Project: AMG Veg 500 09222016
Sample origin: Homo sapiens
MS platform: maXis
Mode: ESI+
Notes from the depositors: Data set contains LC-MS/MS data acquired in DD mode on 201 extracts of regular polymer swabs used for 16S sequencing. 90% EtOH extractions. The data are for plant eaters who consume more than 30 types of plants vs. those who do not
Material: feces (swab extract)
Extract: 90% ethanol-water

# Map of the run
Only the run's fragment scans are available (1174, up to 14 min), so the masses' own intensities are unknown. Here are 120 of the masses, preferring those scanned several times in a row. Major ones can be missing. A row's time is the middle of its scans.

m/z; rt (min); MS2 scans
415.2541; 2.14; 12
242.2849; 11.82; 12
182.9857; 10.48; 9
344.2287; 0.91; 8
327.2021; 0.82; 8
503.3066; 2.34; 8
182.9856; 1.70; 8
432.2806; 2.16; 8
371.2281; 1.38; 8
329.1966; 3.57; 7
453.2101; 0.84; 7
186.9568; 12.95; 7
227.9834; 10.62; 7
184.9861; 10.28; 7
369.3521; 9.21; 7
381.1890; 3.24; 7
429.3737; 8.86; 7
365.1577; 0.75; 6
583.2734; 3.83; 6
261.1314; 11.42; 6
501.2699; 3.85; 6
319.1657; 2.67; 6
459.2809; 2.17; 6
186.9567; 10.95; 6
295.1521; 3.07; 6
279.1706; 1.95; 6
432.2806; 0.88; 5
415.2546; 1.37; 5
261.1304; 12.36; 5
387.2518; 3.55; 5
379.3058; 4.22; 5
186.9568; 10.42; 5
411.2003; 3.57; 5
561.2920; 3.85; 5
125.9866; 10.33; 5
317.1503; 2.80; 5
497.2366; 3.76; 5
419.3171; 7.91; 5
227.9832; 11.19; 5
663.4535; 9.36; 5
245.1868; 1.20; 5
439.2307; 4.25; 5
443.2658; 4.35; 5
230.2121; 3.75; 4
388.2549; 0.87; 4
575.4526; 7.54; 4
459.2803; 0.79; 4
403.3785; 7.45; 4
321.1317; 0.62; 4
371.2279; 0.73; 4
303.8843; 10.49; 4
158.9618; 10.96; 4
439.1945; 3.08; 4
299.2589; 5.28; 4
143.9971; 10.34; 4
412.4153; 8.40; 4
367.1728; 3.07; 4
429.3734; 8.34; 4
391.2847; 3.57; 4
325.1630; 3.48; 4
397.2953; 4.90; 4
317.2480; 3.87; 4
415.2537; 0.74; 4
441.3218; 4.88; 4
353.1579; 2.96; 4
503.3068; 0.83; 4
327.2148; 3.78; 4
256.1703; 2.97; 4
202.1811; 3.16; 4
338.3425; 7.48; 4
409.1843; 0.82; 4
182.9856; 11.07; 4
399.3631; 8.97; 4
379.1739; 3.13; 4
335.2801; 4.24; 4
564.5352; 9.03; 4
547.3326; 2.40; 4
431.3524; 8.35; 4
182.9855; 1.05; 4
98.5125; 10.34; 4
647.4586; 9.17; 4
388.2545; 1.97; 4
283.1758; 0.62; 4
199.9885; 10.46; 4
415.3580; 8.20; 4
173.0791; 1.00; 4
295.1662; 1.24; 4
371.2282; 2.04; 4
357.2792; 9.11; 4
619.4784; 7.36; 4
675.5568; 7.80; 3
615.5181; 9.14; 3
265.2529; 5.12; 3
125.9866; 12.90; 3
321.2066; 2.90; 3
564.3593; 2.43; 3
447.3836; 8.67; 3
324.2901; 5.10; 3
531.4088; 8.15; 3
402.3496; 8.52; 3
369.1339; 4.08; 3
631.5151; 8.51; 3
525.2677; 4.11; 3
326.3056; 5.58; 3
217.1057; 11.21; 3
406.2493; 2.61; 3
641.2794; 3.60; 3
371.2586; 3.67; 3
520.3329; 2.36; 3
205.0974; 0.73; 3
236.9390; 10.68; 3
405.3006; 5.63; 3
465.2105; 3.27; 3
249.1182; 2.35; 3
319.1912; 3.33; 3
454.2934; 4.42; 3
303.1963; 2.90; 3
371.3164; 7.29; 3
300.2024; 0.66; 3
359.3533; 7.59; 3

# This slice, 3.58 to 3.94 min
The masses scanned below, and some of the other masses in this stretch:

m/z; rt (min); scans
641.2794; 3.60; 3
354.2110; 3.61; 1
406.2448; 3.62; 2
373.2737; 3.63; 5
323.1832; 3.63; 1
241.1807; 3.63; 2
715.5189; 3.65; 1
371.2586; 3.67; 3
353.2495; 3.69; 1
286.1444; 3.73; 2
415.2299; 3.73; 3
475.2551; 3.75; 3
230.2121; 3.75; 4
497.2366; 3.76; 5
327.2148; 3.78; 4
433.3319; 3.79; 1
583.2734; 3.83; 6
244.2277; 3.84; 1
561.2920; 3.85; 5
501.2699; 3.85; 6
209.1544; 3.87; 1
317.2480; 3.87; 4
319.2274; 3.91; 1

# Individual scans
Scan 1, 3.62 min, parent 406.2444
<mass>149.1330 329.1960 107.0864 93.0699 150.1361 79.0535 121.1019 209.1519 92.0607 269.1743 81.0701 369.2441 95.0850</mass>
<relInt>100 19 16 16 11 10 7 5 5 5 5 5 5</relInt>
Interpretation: C19H36NO8+; most likely C19H32O8 as [M+NH4]+. No structure assigned. Likely class: Carboxylic acids and derivatives.
Annotated peaks: 329.1960: C17H29O6+ loss of C2H7NO2 | 269.1743: C15H25O4+ loss of C4H11NO4 | 149.1330: C11H17+ | 121.1019: C9H13+ | 107.0864: C8H11+ | 95.0850: C7H11+ | 93.0699: C7H9+ | 81.0701: C6H9+ | 79.0535: C6H7+

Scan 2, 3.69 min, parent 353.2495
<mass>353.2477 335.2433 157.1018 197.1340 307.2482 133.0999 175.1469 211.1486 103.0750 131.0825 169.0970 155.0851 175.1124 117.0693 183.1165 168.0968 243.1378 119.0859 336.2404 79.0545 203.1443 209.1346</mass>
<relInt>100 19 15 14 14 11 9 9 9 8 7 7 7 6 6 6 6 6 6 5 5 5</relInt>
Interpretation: Small ions: 157.1018 C12H13+, 119.0859 C9H11+, 79.0545 C6H7+.

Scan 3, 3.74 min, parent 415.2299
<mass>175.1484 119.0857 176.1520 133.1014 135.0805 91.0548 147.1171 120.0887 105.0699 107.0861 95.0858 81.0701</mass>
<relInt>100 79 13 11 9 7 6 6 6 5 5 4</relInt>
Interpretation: Small ions: 147.1171 C11H15+, 135.0805 C9H11O+, 133.1014 C10H13+, 119.0857 C9H11+, 107.0861 C8H11+, 105.0699 C8H9+, 91.0548 C7H7+.

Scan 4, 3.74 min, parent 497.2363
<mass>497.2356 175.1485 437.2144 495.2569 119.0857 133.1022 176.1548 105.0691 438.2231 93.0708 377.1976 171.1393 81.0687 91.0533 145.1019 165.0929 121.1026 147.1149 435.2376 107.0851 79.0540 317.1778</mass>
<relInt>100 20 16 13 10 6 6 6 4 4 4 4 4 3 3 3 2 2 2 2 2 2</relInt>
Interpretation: Ion formula probably C23H38NaO10+.
Annotated peaks: 497.2356: precursor | 438.2231: C21H35NaO8+• | 437.2144: C21H34NaO8+ loss of C2H4O2 | 435.2376: C22H36NaO7+ loss of CH2O3 | 377.1976: C21H29O6+ | 175.1485: C13H19+ | 145.1019: C11H13+ | 133.1022: C10H13+ | 119.0857: C9H11+ | 107.0851: C8H11+ | 105.0691: C8H9+ | 93.0708: C7H9+ | 79.0540: C6H7+

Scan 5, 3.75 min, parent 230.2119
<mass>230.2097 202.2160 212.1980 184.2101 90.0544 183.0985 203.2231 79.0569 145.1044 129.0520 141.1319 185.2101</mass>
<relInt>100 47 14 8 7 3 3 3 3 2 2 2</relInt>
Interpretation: Precursor loses CO to 202.2160. Small ions: 90.0544 C3H8NO2+.

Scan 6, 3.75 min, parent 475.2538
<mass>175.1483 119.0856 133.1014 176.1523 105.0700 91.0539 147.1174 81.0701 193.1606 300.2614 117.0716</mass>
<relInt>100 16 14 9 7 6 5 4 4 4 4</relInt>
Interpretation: Formula C23H38O10 ([M+H]+), rings plus double bonds: 5. No structure assigned.
Annotated peaks: 175.1483: C13H19+ | 147.1174: C11H15+ | 133.1014: C10H13+ | 119.0856: C9H11+ | 105.0700: C8H9+ | 91.0539: C7H7+ | 81.0701: C6H9+

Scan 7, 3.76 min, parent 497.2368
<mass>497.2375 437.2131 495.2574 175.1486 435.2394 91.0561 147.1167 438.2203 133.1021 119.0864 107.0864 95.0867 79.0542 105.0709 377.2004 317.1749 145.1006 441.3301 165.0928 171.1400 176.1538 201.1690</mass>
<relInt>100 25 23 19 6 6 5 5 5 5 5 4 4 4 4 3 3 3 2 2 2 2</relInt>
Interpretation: Elutes with scan 6, and together they fit one molecule, C23H38O10, as [M+H]+ there and [M+Na]+ here. From this scan alone: Precursor loses C6H12O6 to 317.1749. Small ions: 147.1167 C11H15+, 79.0542 C6H7+.

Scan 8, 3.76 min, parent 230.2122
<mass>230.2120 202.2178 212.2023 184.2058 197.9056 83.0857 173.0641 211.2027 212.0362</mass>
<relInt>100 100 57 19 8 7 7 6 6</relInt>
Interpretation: Ion formula C13H28NO2+; adduct and structure open. This scan alone may not settle the call.

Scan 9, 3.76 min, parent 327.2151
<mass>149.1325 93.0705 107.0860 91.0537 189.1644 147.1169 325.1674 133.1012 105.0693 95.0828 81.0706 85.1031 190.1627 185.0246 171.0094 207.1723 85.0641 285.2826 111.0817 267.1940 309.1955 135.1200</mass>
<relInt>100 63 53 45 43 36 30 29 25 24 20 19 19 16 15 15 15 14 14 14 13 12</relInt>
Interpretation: C18H31O5+; most likely C18H30O5 as [M+H]+. No structure assigned. This scan alone may not settle the call.
Annotated peaks: 189.1644: C14H21+ loss of C4H10O5 | 149.1325: C11H17+ loss of C7H14O5 | 147.1169: C11H15+ loss of C7H16O5 | 133.1012: C10H13+ loss of C8H18O5 | 107.0860: C8H11+ | 105.0693: C8H9+ | 93.0705: C7H9+ | 91.0537: C7H7+ | 85.0641: C5H9O+ | 81.0706: C6H9+

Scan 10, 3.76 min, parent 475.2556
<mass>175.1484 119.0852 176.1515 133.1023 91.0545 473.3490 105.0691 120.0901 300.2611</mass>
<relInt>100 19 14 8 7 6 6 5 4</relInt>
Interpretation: Small ions: 119.0852 C9H11+, 91.0545 C7H7+.

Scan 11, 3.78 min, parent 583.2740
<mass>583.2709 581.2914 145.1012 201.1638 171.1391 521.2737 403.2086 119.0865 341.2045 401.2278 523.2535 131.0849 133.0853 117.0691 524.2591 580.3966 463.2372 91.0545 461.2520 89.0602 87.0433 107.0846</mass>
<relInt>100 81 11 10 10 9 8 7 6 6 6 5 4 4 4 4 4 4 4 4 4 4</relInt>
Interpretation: Ion formula probably C27H44NaO12+. This scan alone may not settle the call.

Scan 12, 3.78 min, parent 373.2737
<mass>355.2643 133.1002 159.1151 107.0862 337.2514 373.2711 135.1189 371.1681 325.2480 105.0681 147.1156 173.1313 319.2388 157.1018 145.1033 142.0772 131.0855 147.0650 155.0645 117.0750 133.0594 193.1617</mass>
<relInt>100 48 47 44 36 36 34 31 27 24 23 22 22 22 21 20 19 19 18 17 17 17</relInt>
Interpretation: Ion formula C24H37O3+; adduct and structure open.

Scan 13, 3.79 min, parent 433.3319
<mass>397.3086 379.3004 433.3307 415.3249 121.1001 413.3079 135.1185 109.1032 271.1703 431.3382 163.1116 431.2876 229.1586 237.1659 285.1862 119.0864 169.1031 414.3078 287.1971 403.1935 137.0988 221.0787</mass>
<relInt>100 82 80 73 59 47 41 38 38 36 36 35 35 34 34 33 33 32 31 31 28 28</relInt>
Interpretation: Ion formula C27H45O4+; adduct and structure open.

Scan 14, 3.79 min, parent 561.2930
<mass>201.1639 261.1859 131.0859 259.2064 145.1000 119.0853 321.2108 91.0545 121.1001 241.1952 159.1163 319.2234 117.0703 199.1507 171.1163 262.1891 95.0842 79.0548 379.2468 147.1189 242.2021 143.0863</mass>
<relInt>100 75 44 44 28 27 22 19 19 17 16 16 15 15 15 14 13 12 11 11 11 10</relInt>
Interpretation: Ion formula probably C27H45O12+. Another ion of the same compound would help confirm this.
Annotated peaks: 261.1859: C17H25O2+ | 259.2064: C18H27O+ | 241.1952: C18H25+ | 201.1639: C15H21+ | 171.1163: C13H15+ | 159.1163: C12H15+ | 143.0863: C11H11+ | 131.0859: C10H11+ | 119.0853: C9H11+ | 117.0703: C9H9+ | 91.0545: C7H7+ | 79.0548: C6H7+

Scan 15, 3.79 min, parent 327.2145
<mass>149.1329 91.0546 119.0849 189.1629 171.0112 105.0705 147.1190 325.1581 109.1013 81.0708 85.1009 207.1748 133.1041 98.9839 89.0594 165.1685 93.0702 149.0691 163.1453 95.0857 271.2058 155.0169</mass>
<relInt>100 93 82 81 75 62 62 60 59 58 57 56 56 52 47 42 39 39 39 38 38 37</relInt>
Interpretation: Small ions: 149.1329 C11H17+, 109.1013 C8H13+, 105.0705 C8H9+, 95.0857 C7H11+, 93.0702 C7H9+, 91.0546 C7H7+, 89.0594 C4H9O2+, 85.1009 C6H13+.

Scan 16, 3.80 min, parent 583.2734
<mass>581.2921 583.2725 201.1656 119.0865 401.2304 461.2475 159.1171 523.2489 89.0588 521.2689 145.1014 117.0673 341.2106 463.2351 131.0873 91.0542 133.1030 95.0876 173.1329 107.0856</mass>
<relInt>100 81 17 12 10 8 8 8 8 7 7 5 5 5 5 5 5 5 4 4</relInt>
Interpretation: Ion formula probably C27H44NaO12+. This scan alone may not settle the call.

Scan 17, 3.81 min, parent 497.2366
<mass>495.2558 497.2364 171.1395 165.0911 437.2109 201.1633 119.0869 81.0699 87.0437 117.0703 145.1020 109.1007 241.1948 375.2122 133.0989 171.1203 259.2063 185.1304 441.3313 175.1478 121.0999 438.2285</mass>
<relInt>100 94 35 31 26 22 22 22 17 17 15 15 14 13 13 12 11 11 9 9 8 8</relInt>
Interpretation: Comes out with scan 6, and the two masses fit one molecule, C23H38O10, as [M+H]+ there and [M+Na]+ here. From this scan alone: Small ions: 145.1020 C11H13+, 117.0703 C9H9+, 87.0437 C4H7O2+, 81.0699 C6H9+.

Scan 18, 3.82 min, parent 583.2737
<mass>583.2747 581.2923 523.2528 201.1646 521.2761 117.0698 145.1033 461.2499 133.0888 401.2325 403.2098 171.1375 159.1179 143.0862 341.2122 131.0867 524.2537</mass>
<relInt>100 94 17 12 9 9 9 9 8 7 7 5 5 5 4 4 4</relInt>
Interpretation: Ion formula probably C27H44NaO12+. This scan alone may not settle the call.

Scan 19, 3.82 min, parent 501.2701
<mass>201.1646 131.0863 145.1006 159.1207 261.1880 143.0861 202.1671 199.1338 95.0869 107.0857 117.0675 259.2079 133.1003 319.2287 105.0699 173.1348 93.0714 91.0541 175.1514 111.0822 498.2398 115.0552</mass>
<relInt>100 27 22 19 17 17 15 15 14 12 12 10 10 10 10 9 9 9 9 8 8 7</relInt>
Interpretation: C25H41O10+; most likely C25H40O10 as [M+H]+. No structure assigned.
Annotated peaks: 201.1646: C15H21+ | 199.1338: C11H19O3+ | 145.1006: C11H13+ | 143.0861: C11H11+ | 131.0863: C10H11+ | 115.0552: C9H7+ | 107.0857: C8H11+ | 105.0699: C8H9+ | 91.0541: C7H7+

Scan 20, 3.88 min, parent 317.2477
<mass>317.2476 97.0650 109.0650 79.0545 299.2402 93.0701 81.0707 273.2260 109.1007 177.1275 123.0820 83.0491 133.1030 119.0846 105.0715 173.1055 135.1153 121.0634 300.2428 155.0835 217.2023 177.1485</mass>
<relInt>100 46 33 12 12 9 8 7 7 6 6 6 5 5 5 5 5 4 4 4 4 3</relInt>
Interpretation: Ion formula C21H33O2+; adduct and structure open. Likely class: Steroids and steroid derivatives.
Annotated peaks: 317.2476: precursor | 177.1275: C12H17O+ loss of C9H16O | 109.1007: C8H13+ | 109.0650: C7H9O+ | 97.0650: C6H9O+ | 93.0701: C7H9+ | 83.0491: C5H7O+ | 81.0707: C6H9+ | 79.0545: C6H7+
Structure candidates for C21H32O2 [M+H]+, most likely first: 20-hydroxypregn-4-en-3-one, CC(O)C1CCC2C3CCC4=CC(=O)CCC4(C)C3CCC12C: 0.25 | Calusterone, CC1CC2=CC(=O)CCC2(C)C2CCC3(C)C(CCC3(C)O)C12: 0.08 | Ethyltestosterone, CCC1(O)CCC2C3CCC4=CC(=O)CCC4(C)C3CCC21C: 0.08 | CC1CCC2C3CCC4=CC(=O)CCC4(C)C3CCC2(C)C1O: 0.06 | CCC12CCC3C(CCC4=CC(=O)CCC43C)C1CCC2(C)O: 0.03 | something else: 0.50

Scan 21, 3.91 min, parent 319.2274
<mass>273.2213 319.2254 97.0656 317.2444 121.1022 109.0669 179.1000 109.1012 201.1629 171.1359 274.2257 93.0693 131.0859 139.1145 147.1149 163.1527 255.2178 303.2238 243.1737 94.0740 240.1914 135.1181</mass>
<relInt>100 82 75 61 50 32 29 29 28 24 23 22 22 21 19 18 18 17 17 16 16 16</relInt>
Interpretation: C20H31O3+; most likely C20H30O3 as [M+H]+. No structure assigned.

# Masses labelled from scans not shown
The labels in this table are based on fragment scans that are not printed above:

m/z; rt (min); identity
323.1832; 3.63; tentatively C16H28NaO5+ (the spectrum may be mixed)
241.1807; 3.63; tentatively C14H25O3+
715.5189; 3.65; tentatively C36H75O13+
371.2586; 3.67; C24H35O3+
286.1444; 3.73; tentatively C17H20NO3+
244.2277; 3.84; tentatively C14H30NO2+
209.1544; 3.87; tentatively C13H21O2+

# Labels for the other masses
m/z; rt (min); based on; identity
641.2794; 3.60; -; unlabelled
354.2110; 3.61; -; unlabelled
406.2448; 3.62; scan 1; probably C19H32O8 [M+NH4]+
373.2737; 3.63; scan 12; probably C24H37O3+
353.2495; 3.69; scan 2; unlabelled
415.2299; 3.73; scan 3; unlabelled
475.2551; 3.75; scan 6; probably C23H38O10 [M+H]+
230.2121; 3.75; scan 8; probably C13H28NO2+
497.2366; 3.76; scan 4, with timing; probably [M+Na]+ of the molecule that gives 475.2551 (C23H38O10)
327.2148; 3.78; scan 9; probably C18H30O5 [M+H]+
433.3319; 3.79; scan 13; probably C27H45O4+
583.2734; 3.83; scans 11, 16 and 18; tentatively C27H44NaO12+
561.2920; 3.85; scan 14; tentatively C27H45O12+
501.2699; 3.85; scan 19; probably C25H40O10 [M+H]+
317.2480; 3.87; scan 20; C21H33O2+
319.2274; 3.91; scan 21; probably C20H30O3 [M+H]+

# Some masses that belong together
- At 3.75 min, 2 masses probably come from one molecule, C23H38O10: 475.2551 [M+H]+ and 497.2366 [M+Na]+.